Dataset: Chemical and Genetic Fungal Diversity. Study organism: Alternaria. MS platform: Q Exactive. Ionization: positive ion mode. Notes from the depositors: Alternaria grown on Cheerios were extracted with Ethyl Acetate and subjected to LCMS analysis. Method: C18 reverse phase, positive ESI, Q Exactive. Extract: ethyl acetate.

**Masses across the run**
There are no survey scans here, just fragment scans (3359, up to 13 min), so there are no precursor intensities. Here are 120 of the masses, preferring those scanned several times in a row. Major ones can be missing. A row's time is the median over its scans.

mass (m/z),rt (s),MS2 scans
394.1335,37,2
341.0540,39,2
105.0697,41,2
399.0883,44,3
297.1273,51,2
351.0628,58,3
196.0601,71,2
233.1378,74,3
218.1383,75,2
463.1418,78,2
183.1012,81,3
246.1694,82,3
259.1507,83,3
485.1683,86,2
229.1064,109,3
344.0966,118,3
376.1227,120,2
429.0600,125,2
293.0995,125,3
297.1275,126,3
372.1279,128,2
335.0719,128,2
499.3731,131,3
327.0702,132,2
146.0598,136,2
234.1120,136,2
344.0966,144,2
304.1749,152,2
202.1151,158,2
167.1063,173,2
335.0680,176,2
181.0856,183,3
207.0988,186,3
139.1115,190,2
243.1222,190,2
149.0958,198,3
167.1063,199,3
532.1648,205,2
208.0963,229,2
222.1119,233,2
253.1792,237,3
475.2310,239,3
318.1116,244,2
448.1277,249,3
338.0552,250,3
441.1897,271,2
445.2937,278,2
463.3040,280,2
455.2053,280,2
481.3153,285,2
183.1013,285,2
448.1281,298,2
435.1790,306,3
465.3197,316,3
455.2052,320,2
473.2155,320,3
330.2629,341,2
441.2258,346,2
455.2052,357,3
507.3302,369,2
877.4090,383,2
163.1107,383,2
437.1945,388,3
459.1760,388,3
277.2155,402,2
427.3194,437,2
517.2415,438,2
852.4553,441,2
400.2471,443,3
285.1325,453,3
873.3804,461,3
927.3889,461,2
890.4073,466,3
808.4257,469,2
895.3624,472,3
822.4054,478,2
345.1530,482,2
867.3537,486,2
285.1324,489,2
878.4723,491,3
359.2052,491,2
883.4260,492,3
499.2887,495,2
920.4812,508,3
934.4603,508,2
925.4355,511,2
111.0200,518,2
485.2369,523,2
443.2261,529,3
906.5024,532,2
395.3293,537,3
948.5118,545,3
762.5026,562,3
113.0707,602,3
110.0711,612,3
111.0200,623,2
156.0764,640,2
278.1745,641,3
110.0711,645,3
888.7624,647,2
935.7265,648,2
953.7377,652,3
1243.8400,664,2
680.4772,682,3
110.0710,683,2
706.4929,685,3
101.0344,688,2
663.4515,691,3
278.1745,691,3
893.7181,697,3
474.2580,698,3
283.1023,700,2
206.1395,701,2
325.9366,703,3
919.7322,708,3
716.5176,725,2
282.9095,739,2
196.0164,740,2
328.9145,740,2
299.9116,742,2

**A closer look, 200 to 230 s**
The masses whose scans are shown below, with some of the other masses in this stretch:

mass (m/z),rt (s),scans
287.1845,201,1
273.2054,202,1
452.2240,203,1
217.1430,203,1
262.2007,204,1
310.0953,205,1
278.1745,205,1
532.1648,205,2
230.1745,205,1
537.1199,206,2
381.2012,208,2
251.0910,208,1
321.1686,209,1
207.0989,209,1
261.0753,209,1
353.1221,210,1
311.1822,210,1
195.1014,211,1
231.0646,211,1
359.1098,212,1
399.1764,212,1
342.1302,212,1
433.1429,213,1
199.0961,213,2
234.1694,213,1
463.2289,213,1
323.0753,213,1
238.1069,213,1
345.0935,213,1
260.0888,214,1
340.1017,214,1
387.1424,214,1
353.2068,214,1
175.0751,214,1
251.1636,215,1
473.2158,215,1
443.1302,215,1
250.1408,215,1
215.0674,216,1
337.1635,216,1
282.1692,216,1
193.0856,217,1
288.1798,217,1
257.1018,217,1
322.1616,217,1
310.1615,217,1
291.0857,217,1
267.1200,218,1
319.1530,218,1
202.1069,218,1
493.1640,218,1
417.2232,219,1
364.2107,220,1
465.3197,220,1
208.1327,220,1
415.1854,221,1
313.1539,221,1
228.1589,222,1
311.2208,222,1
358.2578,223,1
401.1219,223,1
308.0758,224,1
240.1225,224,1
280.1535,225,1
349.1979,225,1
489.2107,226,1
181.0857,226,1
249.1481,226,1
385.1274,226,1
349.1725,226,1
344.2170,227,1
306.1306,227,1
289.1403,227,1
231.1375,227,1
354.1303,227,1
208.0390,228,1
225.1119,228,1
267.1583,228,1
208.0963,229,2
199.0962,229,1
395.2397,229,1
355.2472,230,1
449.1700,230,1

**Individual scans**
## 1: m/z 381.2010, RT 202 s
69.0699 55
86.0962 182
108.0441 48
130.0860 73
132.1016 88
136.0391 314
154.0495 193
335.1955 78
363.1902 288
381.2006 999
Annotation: Tentative composition C19H29N2O6+. Another ion of the same compound would help confirm this.
Annotated peaks: m/z 69.0699 C5H9+; m/z 86.0962 C5H12N+; m/z 108.0441 C6H6NO+; m/z 130.0860 C6H12NO2+; m/z 132.1016 C6H14NO2+; m/z 136.0391 C7H6NO2+; m/z 154.0495 C7H8NO3+; m/z 335.1955 C18H27N2O4+ loss of CH2O2; m/z 363.1902 C19H27N2O5+ loss of H2O; m/z 381.2006 C19H29N2O6+ (precursor)

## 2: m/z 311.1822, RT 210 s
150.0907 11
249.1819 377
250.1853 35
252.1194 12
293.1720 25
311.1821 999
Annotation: C15H28NaO5+; most likely C15H28O5 as [M+Na]+. No structure assigned.
Possible structures for C15H28O5 [M+Na]+ (probability): 3-hydroxypentadecanedioic acid, O=C(O)CCCCCCCCCCCC(O)CC(=O)O: 18%; other: 82%
Annotated peaks: m/z 249.1819 C14H26NaO2+ loss of CH2O3; m/z 293.1720 C15H26NaO4+ loss of H2O; m/z 311.1821 C15H28NaO5+ (precursor)

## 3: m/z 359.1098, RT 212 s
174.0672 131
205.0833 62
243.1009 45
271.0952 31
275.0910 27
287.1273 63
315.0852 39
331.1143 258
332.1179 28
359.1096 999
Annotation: C17H20NaO7+; most likely C17H20O7 as [M+Na]+. No structure assigned.
Annotated peaks: m/z 174.0672 C11H10O2+•; m/z 205.0833 C10H14NaO3+ loss of C7H6O4; m/z 243.1009 C15H15O3+ loss of C2H5NaO4; m/z 271.0952 C16H15O4+; m/z 275.0910 C15H15O5+ loss of C2H5NaO2; m/z 331.1143 C16H20NaO6+ loss of CO; m/z 359.1096 C17H20NaO7+ (precursor)

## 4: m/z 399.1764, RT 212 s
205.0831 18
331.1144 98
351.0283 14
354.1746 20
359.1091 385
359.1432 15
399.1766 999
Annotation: Tentative composition C21H28NaO6+.

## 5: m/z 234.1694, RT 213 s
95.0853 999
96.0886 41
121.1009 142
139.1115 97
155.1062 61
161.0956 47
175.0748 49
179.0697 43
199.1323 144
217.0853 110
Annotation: Tentative composition C11H24NO4+.
Annotated peaks: m/z 95.0853 C7H11+; m/z 121.1009 C9H13+; m/z 139.1115 C9H15O+; m/z 155.1062 C9H15O2+; m/z 199.1323 C11H19O3+ loss of H2O + NH3

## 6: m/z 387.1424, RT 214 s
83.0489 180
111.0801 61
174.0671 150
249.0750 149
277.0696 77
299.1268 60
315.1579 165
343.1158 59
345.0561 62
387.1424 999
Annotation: C21H23O7+; most likely C21H22O7 as [M+H]+. No structure assigned.
Annotated peaks: m/z 83.0489 C5H7O+; m/z 111.0801 C7H11O+; m/z 174.0671 C11H10O2+•; m/z 249.0750 C13H13O5+ loss of C8H10O2; m/z 277.0696 C14H13O6+ loss of C7H10O; m/z 299.1268 C18H19O4+ loss of C3H4O3; m/z 315.1579 C19H23O4+ loss of C2O3; m/z 343.1158 C19H19O6+ loss of C2H4O; m/z 387.1424 C21H23O7+ (precursor)

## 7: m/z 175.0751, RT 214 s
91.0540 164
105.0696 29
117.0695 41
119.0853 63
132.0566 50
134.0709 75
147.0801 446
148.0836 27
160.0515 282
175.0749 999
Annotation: The ion is C11H11O2+.
Annotated peaks: m/z 91.0540 C7H7+ loss of C4H4O2; m/z 105.0696 C8H9+ loss of C3H2O2; m/z 117.0695 C9H9+ loss of C2H2O2; m/z 119.0853 C9H11+ loss of C2O2; m/z 132.0566 C9H8O+•; m/z 147.0801 C10H11O+ loss of CO; m/z 160.0515 C10H8O2+•; m/z 175.0749 C11H11O2+ (precursor)

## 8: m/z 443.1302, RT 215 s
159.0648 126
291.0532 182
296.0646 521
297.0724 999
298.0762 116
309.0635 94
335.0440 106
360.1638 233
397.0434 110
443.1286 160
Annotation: The ion is C21H24NaO9+.
Annotated peaks: m/z 159.0648 C7H11O4+; m/z 296.0646 C15H13NaO5+•; m/z 297.0724 C15H14NaO5+ loss of C6H10O4; m/z 443.1286 C21H24NaO9+ (precursor)

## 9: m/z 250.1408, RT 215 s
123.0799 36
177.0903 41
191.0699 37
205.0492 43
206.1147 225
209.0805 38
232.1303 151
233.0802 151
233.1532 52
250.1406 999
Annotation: The ion is C12H21NNaO3+. Another ion of the same compound would help confirm this.
Annotated peaks: m/z 123.0799 C8H11O+ loss of C4H10NNaO2; m/z 177.0903 C11H13O2+; m/z 206.1147 C10H17NNaO2+ loss of C2H4O; m/z 232.1303 C12H19NNaO2+ loss of H2O; m/z 250.1406 C12H21NNaO3+ (precursor)

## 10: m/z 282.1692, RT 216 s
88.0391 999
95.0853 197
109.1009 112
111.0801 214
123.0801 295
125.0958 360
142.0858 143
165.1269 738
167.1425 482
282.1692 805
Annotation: The ion is C15H24NO4+. Class: Carboxylic acids and derivatives.
Annotated peaks: m/z 88.0391 C3H6NO2+ loss of C12H18O2; m/z 95.0853 C7H11+ loss of C8H13NO4; m/z 109.1009 C8H13+ loss of C7H11NO4; m/z 111.0801 C7H11O+ loss of C8H13NO3; m/z 123.0801 C8H11O+ loss of C7H13NO3; m/z 125.0958 C8H13O+ loss of C7H11NO3; m/z 142.0858 C7H12NO2+ loss of C8H12O2; m/z 165.1269 C11H17O+ loss of C4H7NO3; m/z 167.1425 C11H19O+ loss of C4H5NO3; m/z 282.1692 C15H24NO4+ (precursor)

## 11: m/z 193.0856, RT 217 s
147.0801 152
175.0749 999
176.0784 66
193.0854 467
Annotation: C11H13O3+; most likely C11H12O3 as [M+H]+. No structure assigned.
Possible structures for C11H12O3 [M+H]+ (probability): 5-Methylmellein, Cc1ccc(O)c2c1CC(C)OC2=O: 13%; 8-methoxy-3-methyl-3,4-dihydro-1H-2-benzopyran-1-one, COc1cccc2c1C(=O)OC(C)C2: 13%; 8-hydroxy-3,7-dimethyl-3,4-dihydroisochromen-1-one, Cc1ccc2c(c1O)C(=O)OC(C)C2: 5%; 8-hydroxy-3,6-dimethyl-3,4-dihydroisochromen-1-one, Cc1cc(O)c2c(c1)CC(C)OC2=O: 5%; other: 64%
Annotated peaks: m/z 147.0801 C10H11O+ loss of CH2O2; m/z 175.0749 C11H11O2+ loss of H2O; m/z 193.0854 C11H13O3+ (precursor)

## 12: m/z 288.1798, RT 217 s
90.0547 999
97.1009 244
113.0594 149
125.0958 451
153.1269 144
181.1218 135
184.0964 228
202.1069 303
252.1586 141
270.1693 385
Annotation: C14H26NO5+; most likely C14H25NO5 as [M+H]+. No structure assigned. Class: Carboxylic acids and derivatives.
Annotated peaks: m/z 90.0547 C3H8NO2+ loss of C11H18O3; m/z 97.1009 C7H13+ loss of C7H13NO5; m/z 113.0594 C6H9O2+ loss of C8H17NO3; m/z 125.0958 C8H13O+ loss of C6H13NO4; m/z 153.1269 C10H17O+ loss of C4H9NO4; m/z 181.1218 C11H17O2+ loss of C3H9NO3; m/z 184.0964 C9H14NO3+ loss of C5H12O2; m/z 202.1069 C9H16NO4+ loss of C5H10O; m/z 252.1586 C14H22NO3+ loss of 2 H2O; m/z 270.1693 C14H24NO4+ loss of H2O

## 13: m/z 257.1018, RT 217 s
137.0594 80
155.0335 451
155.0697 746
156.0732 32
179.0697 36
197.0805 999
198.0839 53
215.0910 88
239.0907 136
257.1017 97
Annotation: C12H17O6+; most likely C12H16O6 as [M+H]+. No structure assigned.
Annotated peaks: m/z 137.0594 C8H9O2+ loss of C4H8O4; m/z 155.0335 C7H7O4+ loss of C5H10O2; m/z 155.0697 C8H11O3+ loss of C4H6O3; m/z 197.0805 C10H13O4+ loss of C2H4O2; m/z 215.0910 C10H15O5+ loss of C2H2O; m/z 239.0907 C12H15O5+ loss of H2O; m/z 257.1017 C12H17O6+ (precursor)

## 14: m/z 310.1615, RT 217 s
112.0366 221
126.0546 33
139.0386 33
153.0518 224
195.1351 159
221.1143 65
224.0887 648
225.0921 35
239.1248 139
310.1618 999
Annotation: Appears at about the same time as scan 12, and the two masses fit one molecule, C14H25NO5, as [M+H]+ there and [M+Na]+ here. So this ion is probably C14H25NNaO5+.
Annotated peaks: m/z 112.0366 C3H7NNaO2+ loss of C11H18O3; m/z 126.0546 C6H8NO2+ loss of C8H17NaO3; m/z 139.0386 C7H7O3+; m/z 153.0518 C6H10NaO3+ loss of C8H15NO2; m/z 195.1351 C10H20NaO2+ loss of C4H5NO3; m/z 221.1143 C11H18NaO3+ loss of C3H7NO2; m/z 224.0887 C9H15NNaO4+ loss of C5H10O; m/z 239.1248 C11H20NaO4+ loss of C3H5NO; m/z 310.1618 C14H25NNaO5+ (precursor)

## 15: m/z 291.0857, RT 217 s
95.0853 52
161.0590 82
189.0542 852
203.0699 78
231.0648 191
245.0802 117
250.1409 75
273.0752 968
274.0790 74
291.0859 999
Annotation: C15H15O6+; most likely C15H14O6 as [M+H]+. No structure assigned.
Annotated peaks: m/z 95.0853 C7H11+ loss of C8H4O6; m/z 161.0590 C10H9O2+ loss of C5H6O4; m/z 189.0542 C11H9O3+ loss of C4H6O3; m/z 203.0699 C12H11O3+ loss of C3H4O3; m/z 231.0648 C13H11O4+ loss of C2H4O2; m/z 245.0802 C14H13O4+ loss of CH2O2; m/z 273.0752 C15H13O5+ loss of H2O; m/z 291.0859 C15H15O6+ (precursor)

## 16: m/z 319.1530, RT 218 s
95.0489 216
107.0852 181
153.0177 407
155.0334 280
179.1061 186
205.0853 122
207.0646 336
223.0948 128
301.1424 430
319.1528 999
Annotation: The ion is C18H23O5+.
Annotated peaks: m/z 95.0489 C6H7O+; m/z 107.0852 C8H11+; m/z 153.0177 C7H5O4+ loss of C11H18O; m/z 155.0334 C7H7O4+ loss of C11H16O; m/z 179.1061 C11H15O2+ loss of C7H8O3; m/z 205.0853 C12H13O3+ loss of C6H10O2; m/z 207.0646 C11H11O4+ loss of C7H12O; m/z 301.1424 C18H21O4+ loss of H2O; m/z 319.1528 C18H23O5+ (precursor)

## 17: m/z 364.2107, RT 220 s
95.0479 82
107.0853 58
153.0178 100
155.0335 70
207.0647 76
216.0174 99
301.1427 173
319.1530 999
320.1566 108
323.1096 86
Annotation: The ion is C20H30NO5+.
Annotated peaks: m/z 107.0853 C8H11+; m/z 153.0178 C7H5O4+; m/z 155.0335 C7H7O4+; m/z 207.0647 C11H11O4+ loss of C9H19NO; m/z 301.1427 C18H21O4+; m/z 319.1530 C18H23O5+ loss of C2H7N

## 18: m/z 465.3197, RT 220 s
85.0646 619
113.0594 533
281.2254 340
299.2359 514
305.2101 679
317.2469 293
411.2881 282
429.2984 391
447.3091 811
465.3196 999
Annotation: The ion is C27H45O6+. Class: Steroids and steroid derivatives.
Annotated peaks: m/z 85.0646 C5H9O+; m/z 113.0594 C6H9O2+; m/z 299.2359 C21H31O+ loss of C6H14O5; m/z 305.2101 C19H29O3+ loss of C8H16O3; m/z 317.2469 C21H33O2+ loss of C6H12O4; m/z 411.2881 C27H39O3+ loss of 3 H2O; m/z 429.2984 C27H41O4+ loss of 2 H2O; m/z 447.3091 C27H43O5+ loss of H2O; m/z 465.3196 C27H45O6+ (precursor)

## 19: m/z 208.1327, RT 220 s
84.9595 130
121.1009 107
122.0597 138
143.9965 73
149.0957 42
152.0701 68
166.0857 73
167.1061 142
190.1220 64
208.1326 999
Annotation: The ion is C12H18NO2+.
Annotated peaks: m/z 121.1009 C9H13+ loss of C3H5NO2; m/z 122.0597 C7H8NO+ loss of C5H10O; m/z 149.0957 C10H13O+ loss of C2H5NO; m/z 152.0701 C8H10NO2+ loss of C4H8; m/z 166.0857 C9H12NO2+ loss of C3H6; m/z 167.1061 C10H15O2+ loss of C2H3N; m/z 190.1220 C12H16NO+ loss of H2O; m/z 208.1326 C12H18NO2+ (precursor)

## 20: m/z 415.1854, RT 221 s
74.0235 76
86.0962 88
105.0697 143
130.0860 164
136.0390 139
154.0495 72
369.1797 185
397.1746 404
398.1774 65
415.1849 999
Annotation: C22H27N2O6+; most likely C22H26N2O6 as [M+H]+. No structure assigned.
Annotated peaks: m/z 74.0235 C2H4NO2+; m/z 86.0962 C5H12N+; m/z 105.0697 C8H9+; m/z 130.0860 C6H12NO2+; m/z 136.0390 C7H6NO2+; m/z 154.0495 C7H8NO3+; m/z 369.1797 C21H25N2O4+ loss of CH2O2; m/z 397.1746 C22H25N2O5+ loss of H2O; m/z 415.1849 C22H27N2O6+ (precursor)

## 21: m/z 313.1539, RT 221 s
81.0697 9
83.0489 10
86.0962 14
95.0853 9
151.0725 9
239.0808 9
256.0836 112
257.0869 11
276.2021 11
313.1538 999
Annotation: C18H21N2O3+; most likely C18H20N2O3 as [M+H]+. No structure assigned. Class: Benzimidazoles.
Possible structures for C18H20N2O3 [M+H]+ (probability): AR-42, CC(C)C(C(=O)Nc1ccc(C(=O)NO)cc1)c1ccccc1: 34%; other: 66%
Annotated peaks: m/z 81.0697 C6H9+; m/z 83.0489 C5H7O+; m/z 86.0962 C5H12N+; m/z 95.0853 C7H11+; m/z 239.0808 C14H11N2O2+ loss of C4H10O; m/z 256.0836 C14H12N2O3+•; m/z 313.1538 C18H21N2O3+ (precursor)

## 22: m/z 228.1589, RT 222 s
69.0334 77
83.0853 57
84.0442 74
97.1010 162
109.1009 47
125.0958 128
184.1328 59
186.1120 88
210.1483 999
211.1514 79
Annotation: C12H22NO3+; most likely C12H21NO3 as [M+H]+. No structure assigned.
Annotated peaks: m/z 69.0334 C4H5O+ loss of C8H17NO2; m/z 83.0853 C6H11+ loss of C6H11NO3; m/z 84.0442 C4H6NO+ loss of C8H16O2; m/z 97.1010 C7H13+ loss of C5H9NO3; m/z 109.1009 C8H13+ loss of C4H9NO3; m/z 125.0958 C8H13O+ loss of C4H9NO2; m/z 184.1328 C10H18NO2+ loss of C2H4O; m/z 186.1120 C9H16NO3+ loss of C3H6; m/z 210.1483 C12H20NO2+ loss of H2O

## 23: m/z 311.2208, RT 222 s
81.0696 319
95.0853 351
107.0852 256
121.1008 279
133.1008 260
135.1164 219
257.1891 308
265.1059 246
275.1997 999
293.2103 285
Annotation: The ion is C18H31O4+.
Annotated peaks: m/z 81.0696 C6H9+; m/z 95.0853 C7H11+; m/z 107.0852 C8H11+; m/z 121.1008 C9H13+ loss of C9H18O4; m/z 133.1008 C10H13+ loss of C8H18O4; m/z 135.1164 C10H15+ loss of C8H16O4; m/z 257.1891 C18H25O+ loss of 3 H2O; m/z 275.1997 C18H27O2+ loss of 2 H2O; m/z 293.2103 C18H29O3+ loss of H2O

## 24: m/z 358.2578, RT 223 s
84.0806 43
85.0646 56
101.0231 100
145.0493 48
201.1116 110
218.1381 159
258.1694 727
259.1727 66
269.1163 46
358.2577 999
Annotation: C19H36NO5+; most likely C19H35NO5 as [M+H]+. No structure assigned.
Possible structures for C19H35NO5 [M+H]+ (probability): CCCCOC(=O)CCC(=O)OCCN1C(C)(C)CC(O)CC1(C)C (in silico): 20%; CC(C)COC(=O)CCC(=O)OCCN1C(C)(C)CC(O)CC1(C)C (in silico): 3%; other: 77%
Annotated peaks: m/z 84.0806 C5H10N+; m/z 85.0646 C5H9O+; m/z 101.0231 C4H5O3+; m/z 145.0493 C6H9O4+; m/z 201.1116 C10H17O4+ loss of C9H19NO; m/z 218.1381 C10H20NO4+ loss of C9H16O; m/z 258.1694 C13H24NO4+ loss of C6H12O; m/z 358.2577 C19H36NO5+ (precursor)

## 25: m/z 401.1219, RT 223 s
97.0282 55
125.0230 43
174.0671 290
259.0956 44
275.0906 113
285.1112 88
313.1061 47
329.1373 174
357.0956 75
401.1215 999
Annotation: C21H21O8+; most likely C21H20O8 as [M+H]+. No structure assigned.
Annotated peaks: m/z 97.0282 C5H5O2+; m/z 125.0230 C6H5O3+; m/z 174.0671 C11H10O2+•; m/z 259.0956 C15H15O4+ loss of C6H6O4; m/z 275.0906 C15H15O5+ loss of C6H6O3; m/z 285.1112 C17H17O4+ loss of C4H4O4; m/z 313.1061 C18H17O5+ loss of C3H4O3; m/z 329.1373 C19H21O5+ loss of C2O3; m/z 357.0956 C19H17O7+ loss of C2H4O; m/z 401.1215 C21H21O8+ (precursor)

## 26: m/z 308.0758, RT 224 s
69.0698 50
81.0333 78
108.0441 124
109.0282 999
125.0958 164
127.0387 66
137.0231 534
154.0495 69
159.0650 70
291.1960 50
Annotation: The ion is C14H14NO7+.
Annotated peaks: m/z 69.0698 C5H9+; m/z 81.0333 C5H5O+; m/z 108.0441 C6H6NO+; m/z 109.0282 C6H5O2+ loss of C8H9NO5; m/z 127.0387 C6H7O3+ loss of C8H7NO4; m/z 137.0231 C7H5O3+ loss of C7H9NO4; m/z 154.0495 C7H8NO3+ loss of C7H6O4

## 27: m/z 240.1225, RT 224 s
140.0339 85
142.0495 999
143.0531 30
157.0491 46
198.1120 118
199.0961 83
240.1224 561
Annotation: C12H18NO4+; most likely C12H17NO4 as [M+H]+. No structure assigned.
Possible structures for C12H17NO4 [M+H]+ (probability): Dihydroisoflavipucine, Cc1cc2c(c(=O)[nH]1)OC(C(O)CC(C)C)O2: 11%; other: 89%
Annotated peaks: m/z 140.0339 C6H6NO3+ loss of C6H12O; m/z 142.0495 C6H8NO3+ loss of C6H10O; m/z 157.0491 C7H9O4+ loss of C5H9N; m/z 198.1120 C10H16NO3+ loss of C2H2O; m/z 199.0961 C10H15O4+ loss of C2H3N; m/z 240.1224 C12H18NO4+ (precursor)

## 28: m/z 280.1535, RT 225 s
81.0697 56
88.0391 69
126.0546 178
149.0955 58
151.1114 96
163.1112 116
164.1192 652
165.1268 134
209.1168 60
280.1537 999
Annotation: The ion is C15H22NO4+.
Annotated peaks: m/z 81.0697 C6H9+ loss of C9H13NO4; m/z 88.0391 C3H6NO2+ loss of C12H16O2; m/z 126.0546 C6H8NO2+ loss of C9H14O2; m/z 149.0955 C10H13O+ loss of C5H9NO3; m/z 151.1114 C10H15O+ loss of C5H7NO3; m/z 163.1112 C11H15O+ loss of C4H7NO3; m/z 164.1192 C11H16O+•; m/z 165.1268 C11H17O+ loss of C4H5NO3; m/z 209.1168 C12H17O3+ loss of C3H5NO; m/z 280.1537 C15H22NO4+ (precursor)

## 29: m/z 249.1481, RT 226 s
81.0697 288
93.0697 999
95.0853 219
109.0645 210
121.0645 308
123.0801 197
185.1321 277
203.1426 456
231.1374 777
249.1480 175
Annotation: C15H21O3+; most likely C15H20O3 as [M+H]+. No structure assigned. Class: Prenol lipids.
Annotated peaks: m/z 81.0697 C6H9+ loss of C9H12O3; m/z 93.0697 C7H9+ loss of C8H12O3; m/z 95.0853 C7H11+ loss of C8H10O3; m/z 109.0645 C7H9O+ loss of C8H12O2; m/z 121.0645 C8H9O+ loss of C7H12O2; m/z 123.0801 C8H11O+ loss of C7H10O2; m/z 185.1321 C14H17+ loss of CH2O2 + H2O; m/z 203.1426 C14H19O+ loss of CH2O2; m/z 231.1374 C15H19O2+ loss of H2O; m/z 249.1480 C15H21O3+ (precursor)

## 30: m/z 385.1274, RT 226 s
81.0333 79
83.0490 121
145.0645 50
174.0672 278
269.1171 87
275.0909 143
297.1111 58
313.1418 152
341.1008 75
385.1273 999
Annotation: The ion is C21H21O7+.
Annotated peaks: m/z 81.0333 C5H5O+; m/z 83.0490 C5H7O+; m/z 145.0645 C10H9O+; m/z 174.0672 C11H10O2+•; m/z 269.1171 C17H17O3+ loss of C4H4O4; m/z 275.0909 C15H15O5+ loss of C6H6O2; m/z 297.1111 C18H17O4+ loss of C3H4O3; m/z 313.1418 C19H21O4+ loss of C2O3; m/z 341.1008 C19H17O6+ loss of C2H4O; m/z 385.1273 C21H21O7+ (precursor)

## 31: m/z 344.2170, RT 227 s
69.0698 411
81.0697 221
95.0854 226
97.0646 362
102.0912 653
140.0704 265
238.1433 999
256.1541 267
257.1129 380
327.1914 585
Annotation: C16H30N3O5+; most likely C16H26N2O5 as [M+NH4]+. No structure assigned.
Annotated peaks: m/z 69.0698 C5H9+; m/z 81.0697 C6H9+; m/z 95.0854 C7H11+; m/z 97.0646 C6H9O+; m/z 102.0912 C5H12NO+; m/z 140.0704 C7H10NO2+; m/z 238.1433 C13H20NO3+ loss of C3H10N2O2; m/z 256.1541 C13H22NO4+ loss of C3H8N2O; m/z 257.1129 C11H17N2O5+ loss of C5H13N; m/z 327.1914 C16H27N2O5+ loss of NH3

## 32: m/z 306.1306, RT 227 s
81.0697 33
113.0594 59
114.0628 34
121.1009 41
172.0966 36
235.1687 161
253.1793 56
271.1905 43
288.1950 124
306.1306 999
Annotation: The ion is C14H21NNaO5+. Another ion of the same compound would help confirm this.

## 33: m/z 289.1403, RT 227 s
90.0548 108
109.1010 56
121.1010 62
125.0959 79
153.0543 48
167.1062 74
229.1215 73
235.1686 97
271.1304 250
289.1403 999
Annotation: C15H22NaO4+; most likely C15H22O4 as [M+Na]+. No structure assigned.
Annotated peaks: m/z 109.1010 C8H13+ loss of C7H9NaO4; m/z 121.1010 C9H13+ loss of C6H9NaO4; m/z 125.0959 C8H13O+ loss of C7H9NaO3; m/z 153.0543 C8H9O3+ loss of C7H13NaO; m/z 167.1062 C10H15O2+ loss of C5H7NaO2; m/z 229.1215 C15H17O2+; m/z 271.1304 C15H20NaO3+ loss of H2O; m/z 289.1403 C15H22NaO4+ (precursor)

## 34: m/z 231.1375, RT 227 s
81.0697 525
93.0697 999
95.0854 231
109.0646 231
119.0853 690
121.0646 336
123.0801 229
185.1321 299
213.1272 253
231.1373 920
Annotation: Elutes with scan 29, and together they fit one molecule, C15H20O3, as [M+H]+ there and [M+H-H2O]+ here. That would make the ion C15H19O2+.
Annotated peaks: m/z 81.0697 C6H9+ loss of C9H10O2; m/z 93.0697 C7H9+ loss of C8H10O2; m/z 95.0854 C7H11+ loss of C8H8O2; m/z 109.0646 C7H9O+ loss of C8H10O; m/z 119.0853 C9H11+ loss of C6H8O2; m/z 121.0646 C8H9O+ loss of C7H10O; m/z 123.0801 C8H11O+ loss of C7H8O; m/z 185.1321 C14H17+ loss of CH2O2; m/z 213.1272 C15H17O+ loss of H2O; m/z 231.1373 C15H19O2+ (precursor)

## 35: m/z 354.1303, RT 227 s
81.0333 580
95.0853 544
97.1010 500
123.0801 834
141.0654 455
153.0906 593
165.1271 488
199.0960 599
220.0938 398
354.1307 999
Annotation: Tentative composition C18H21NNaO5+. Another ion of the same compound would help confirm this.
Annotated peaks: m/z 81.0333 C5H5O+; m/z 95.0853 C7H11+; m/z 97.1010 C7H13+; m/z 123.0801 C8H11O+; m/z 153.0906 C9H13O2+; m/z 165.1271 C11H17O+ loss of C7H4NNaO4; m/z 199.0960 C10H15O4+ loss of C8H6NNaO; m/z 220.0938 C10H15NNaO3+ loss of C8H6O2; m/z 354.1307 C18H21NNaO5+ (precursor)

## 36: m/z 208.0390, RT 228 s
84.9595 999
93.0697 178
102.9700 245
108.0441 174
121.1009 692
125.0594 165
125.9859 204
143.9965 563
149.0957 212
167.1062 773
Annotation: No confident formula. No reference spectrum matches.

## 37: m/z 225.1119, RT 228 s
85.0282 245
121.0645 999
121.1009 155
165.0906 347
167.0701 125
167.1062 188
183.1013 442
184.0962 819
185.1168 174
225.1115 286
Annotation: C12H17O4+; most likely C12H16O4 as [M+H]+. No structure assigned.
Annotated peaks: m/z 85.0282 C4H5O2+ loss of C8H12O2; m/z 121.0645 C8H9O+ loss of C4H8O3; m/z 121.1009 C9H13+ loss of C3H4O4; m/z 165.0906 C10H13O2+ loss of C2H4O2; m/z 167.0701 C9H11O3+ loss of C3H6O; m/z 167.1062 C10H15O2+ loss of C2H2O2; m/z 183.1013 C10H15O3+ loss of C2H2O; m/z 225.1115 C12H17O4+ (precursor)

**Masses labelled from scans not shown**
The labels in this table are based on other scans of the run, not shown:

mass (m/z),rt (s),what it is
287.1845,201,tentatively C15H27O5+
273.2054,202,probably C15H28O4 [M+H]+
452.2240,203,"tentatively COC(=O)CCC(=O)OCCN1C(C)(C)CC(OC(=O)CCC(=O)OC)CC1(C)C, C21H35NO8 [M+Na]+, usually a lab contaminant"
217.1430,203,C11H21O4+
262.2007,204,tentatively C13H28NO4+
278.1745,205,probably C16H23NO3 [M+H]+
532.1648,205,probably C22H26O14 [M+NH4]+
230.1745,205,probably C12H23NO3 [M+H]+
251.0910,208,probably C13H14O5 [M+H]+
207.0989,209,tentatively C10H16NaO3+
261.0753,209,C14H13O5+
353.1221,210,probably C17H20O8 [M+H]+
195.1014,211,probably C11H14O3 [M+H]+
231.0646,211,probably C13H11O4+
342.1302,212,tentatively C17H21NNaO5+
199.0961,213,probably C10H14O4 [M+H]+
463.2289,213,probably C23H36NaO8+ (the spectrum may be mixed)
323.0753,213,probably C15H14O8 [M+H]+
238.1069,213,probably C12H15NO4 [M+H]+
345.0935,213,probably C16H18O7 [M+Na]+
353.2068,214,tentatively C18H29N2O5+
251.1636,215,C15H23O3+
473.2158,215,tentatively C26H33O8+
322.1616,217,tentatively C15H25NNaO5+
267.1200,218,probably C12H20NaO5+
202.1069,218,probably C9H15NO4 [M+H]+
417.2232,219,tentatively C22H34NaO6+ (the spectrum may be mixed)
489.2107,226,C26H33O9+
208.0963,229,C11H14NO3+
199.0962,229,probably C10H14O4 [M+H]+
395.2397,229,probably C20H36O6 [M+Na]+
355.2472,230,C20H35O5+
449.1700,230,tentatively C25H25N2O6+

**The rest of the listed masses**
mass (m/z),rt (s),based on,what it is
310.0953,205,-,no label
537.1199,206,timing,probably [M+Na]+ of the molecule that gives 532.1648 (C22H26O14)
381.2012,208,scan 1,tentatively C19H29N2O6+
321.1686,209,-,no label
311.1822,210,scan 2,probably C15H28O5 [M+Na]+
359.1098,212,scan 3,probably C17H20O7 [M+Na]+
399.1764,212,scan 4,tentatively C21H28NaO6+
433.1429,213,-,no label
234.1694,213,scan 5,tentatively C11H24NO4+
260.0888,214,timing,probably [M+Na]+ of the molecule that gives 238.1069 (C12H15NO4)
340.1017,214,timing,probably [M+NH4]+ of the molecule that gives 323.0753 (C15H14O8)
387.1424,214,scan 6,probably C21H22O7 [M+H]+
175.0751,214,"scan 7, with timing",probably [M+H-H2O]+ of the molecule that gives 193.0856 (C11H12O3)
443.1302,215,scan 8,C21H24NaO9+
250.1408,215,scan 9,probably C12H21NNaO3+
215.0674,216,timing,probably [M+Na]+ of the molecule that gives 193.0856 (C11H12O3)
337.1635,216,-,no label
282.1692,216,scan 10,C15H24NO4+
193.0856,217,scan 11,probably C11H12O3 [M+H]+
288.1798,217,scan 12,probably C14H25NO5 [M+H]+
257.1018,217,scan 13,probably C12H16O6 [M+H]+
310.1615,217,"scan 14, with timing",probably [M+Na]+ of the molecule that gives 288.1798 (C14H25NO5)
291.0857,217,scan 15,probably C15H14O6 [M+H]+
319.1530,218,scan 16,C18H23O5+
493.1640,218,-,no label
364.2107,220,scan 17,C20H30NO5+
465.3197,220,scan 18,C27H45O6+
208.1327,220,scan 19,C12H18NO2+
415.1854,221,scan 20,probably C22H26N2O6 [M+H]+
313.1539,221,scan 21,probably C18H20N2O3 [M+H]+
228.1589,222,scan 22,probably C12H21NO3 [M+H]+
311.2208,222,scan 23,C18H31O4+
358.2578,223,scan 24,probably C19H35NO5 [M+H]+
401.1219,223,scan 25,probably C21H20O8 [M+H]+
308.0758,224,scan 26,C14H14NO7+
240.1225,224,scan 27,probably C12H17NO4 [M+H]+
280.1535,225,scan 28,C15H22NO4+
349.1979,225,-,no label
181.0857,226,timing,probably [M+H-H2O]+ of the molecule that gives 199.0962 (C10H14O4)
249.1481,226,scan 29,probably C15H20O3 [M+H]+
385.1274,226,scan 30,C21H21O7+
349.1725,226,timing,probably [M+Na]+ of the molecule that gives 344.2170 (C16H26N2O5)
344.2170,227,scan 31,probably C16H26N2O5 [M+NH4]+
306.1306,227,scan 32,probably C14H21NNaO5+
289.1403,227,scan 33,probably C15H22O4 [M+Na]+
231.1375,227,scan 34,C15H19O2+
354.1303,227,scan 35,tentatively C18H21NNaO5+
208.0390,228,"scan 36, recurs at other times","no label (perhaps background, or a peak's tail)"
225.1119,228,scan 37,probably C12H16O4 [M+H]+
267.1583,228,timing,probably [M+H]+ of the molecule that gives 289.1403 (C15H22O4)

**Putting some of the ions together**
- At 205 s, 2 masses probably come from one molecule, C22H26O14: 532.1648 [M+NH4]+ and 537.1199 [M+Na]+.
- At 213 s, 2 masses probably come from one molecule, C15H14O8: 323.0753 [M+H]+ and 340.1017 [M+NH4]+.
- At 213 s, 2 masses probably come from one molecule, C12H15NO4: 238.1069 [M+H]+ and 260.0888 [M+Na]+.
- At 217 s, 3 masses probably come from one molecule, C11H12O3: 193.0856 [M+H]+, 215.0674 [M+Na]+ and 175.0751 [M+H-H2O]+.
- At 217 s, 2 masses probably come from one molecule, C14H25NO5: 288.1798 [M+H]+ and 310.1615 [M+Na]+.
- At 227 s, 2 masses probably come from one molecule, C16H26N2O5: 344.2170 [M+NH4]+ and 349.1725 [M+Na]+.
- At 227 s, 2 masses probably come from one molecule, C15H22O4: 289.1403 [M+Na]+ and 267.1583 [M+H]+.
- At 229 s, 2 masses probably come from one molecule, C10H14O4: 199.0962 [M+H]+ and 181.0857 [M+H-H2O]+.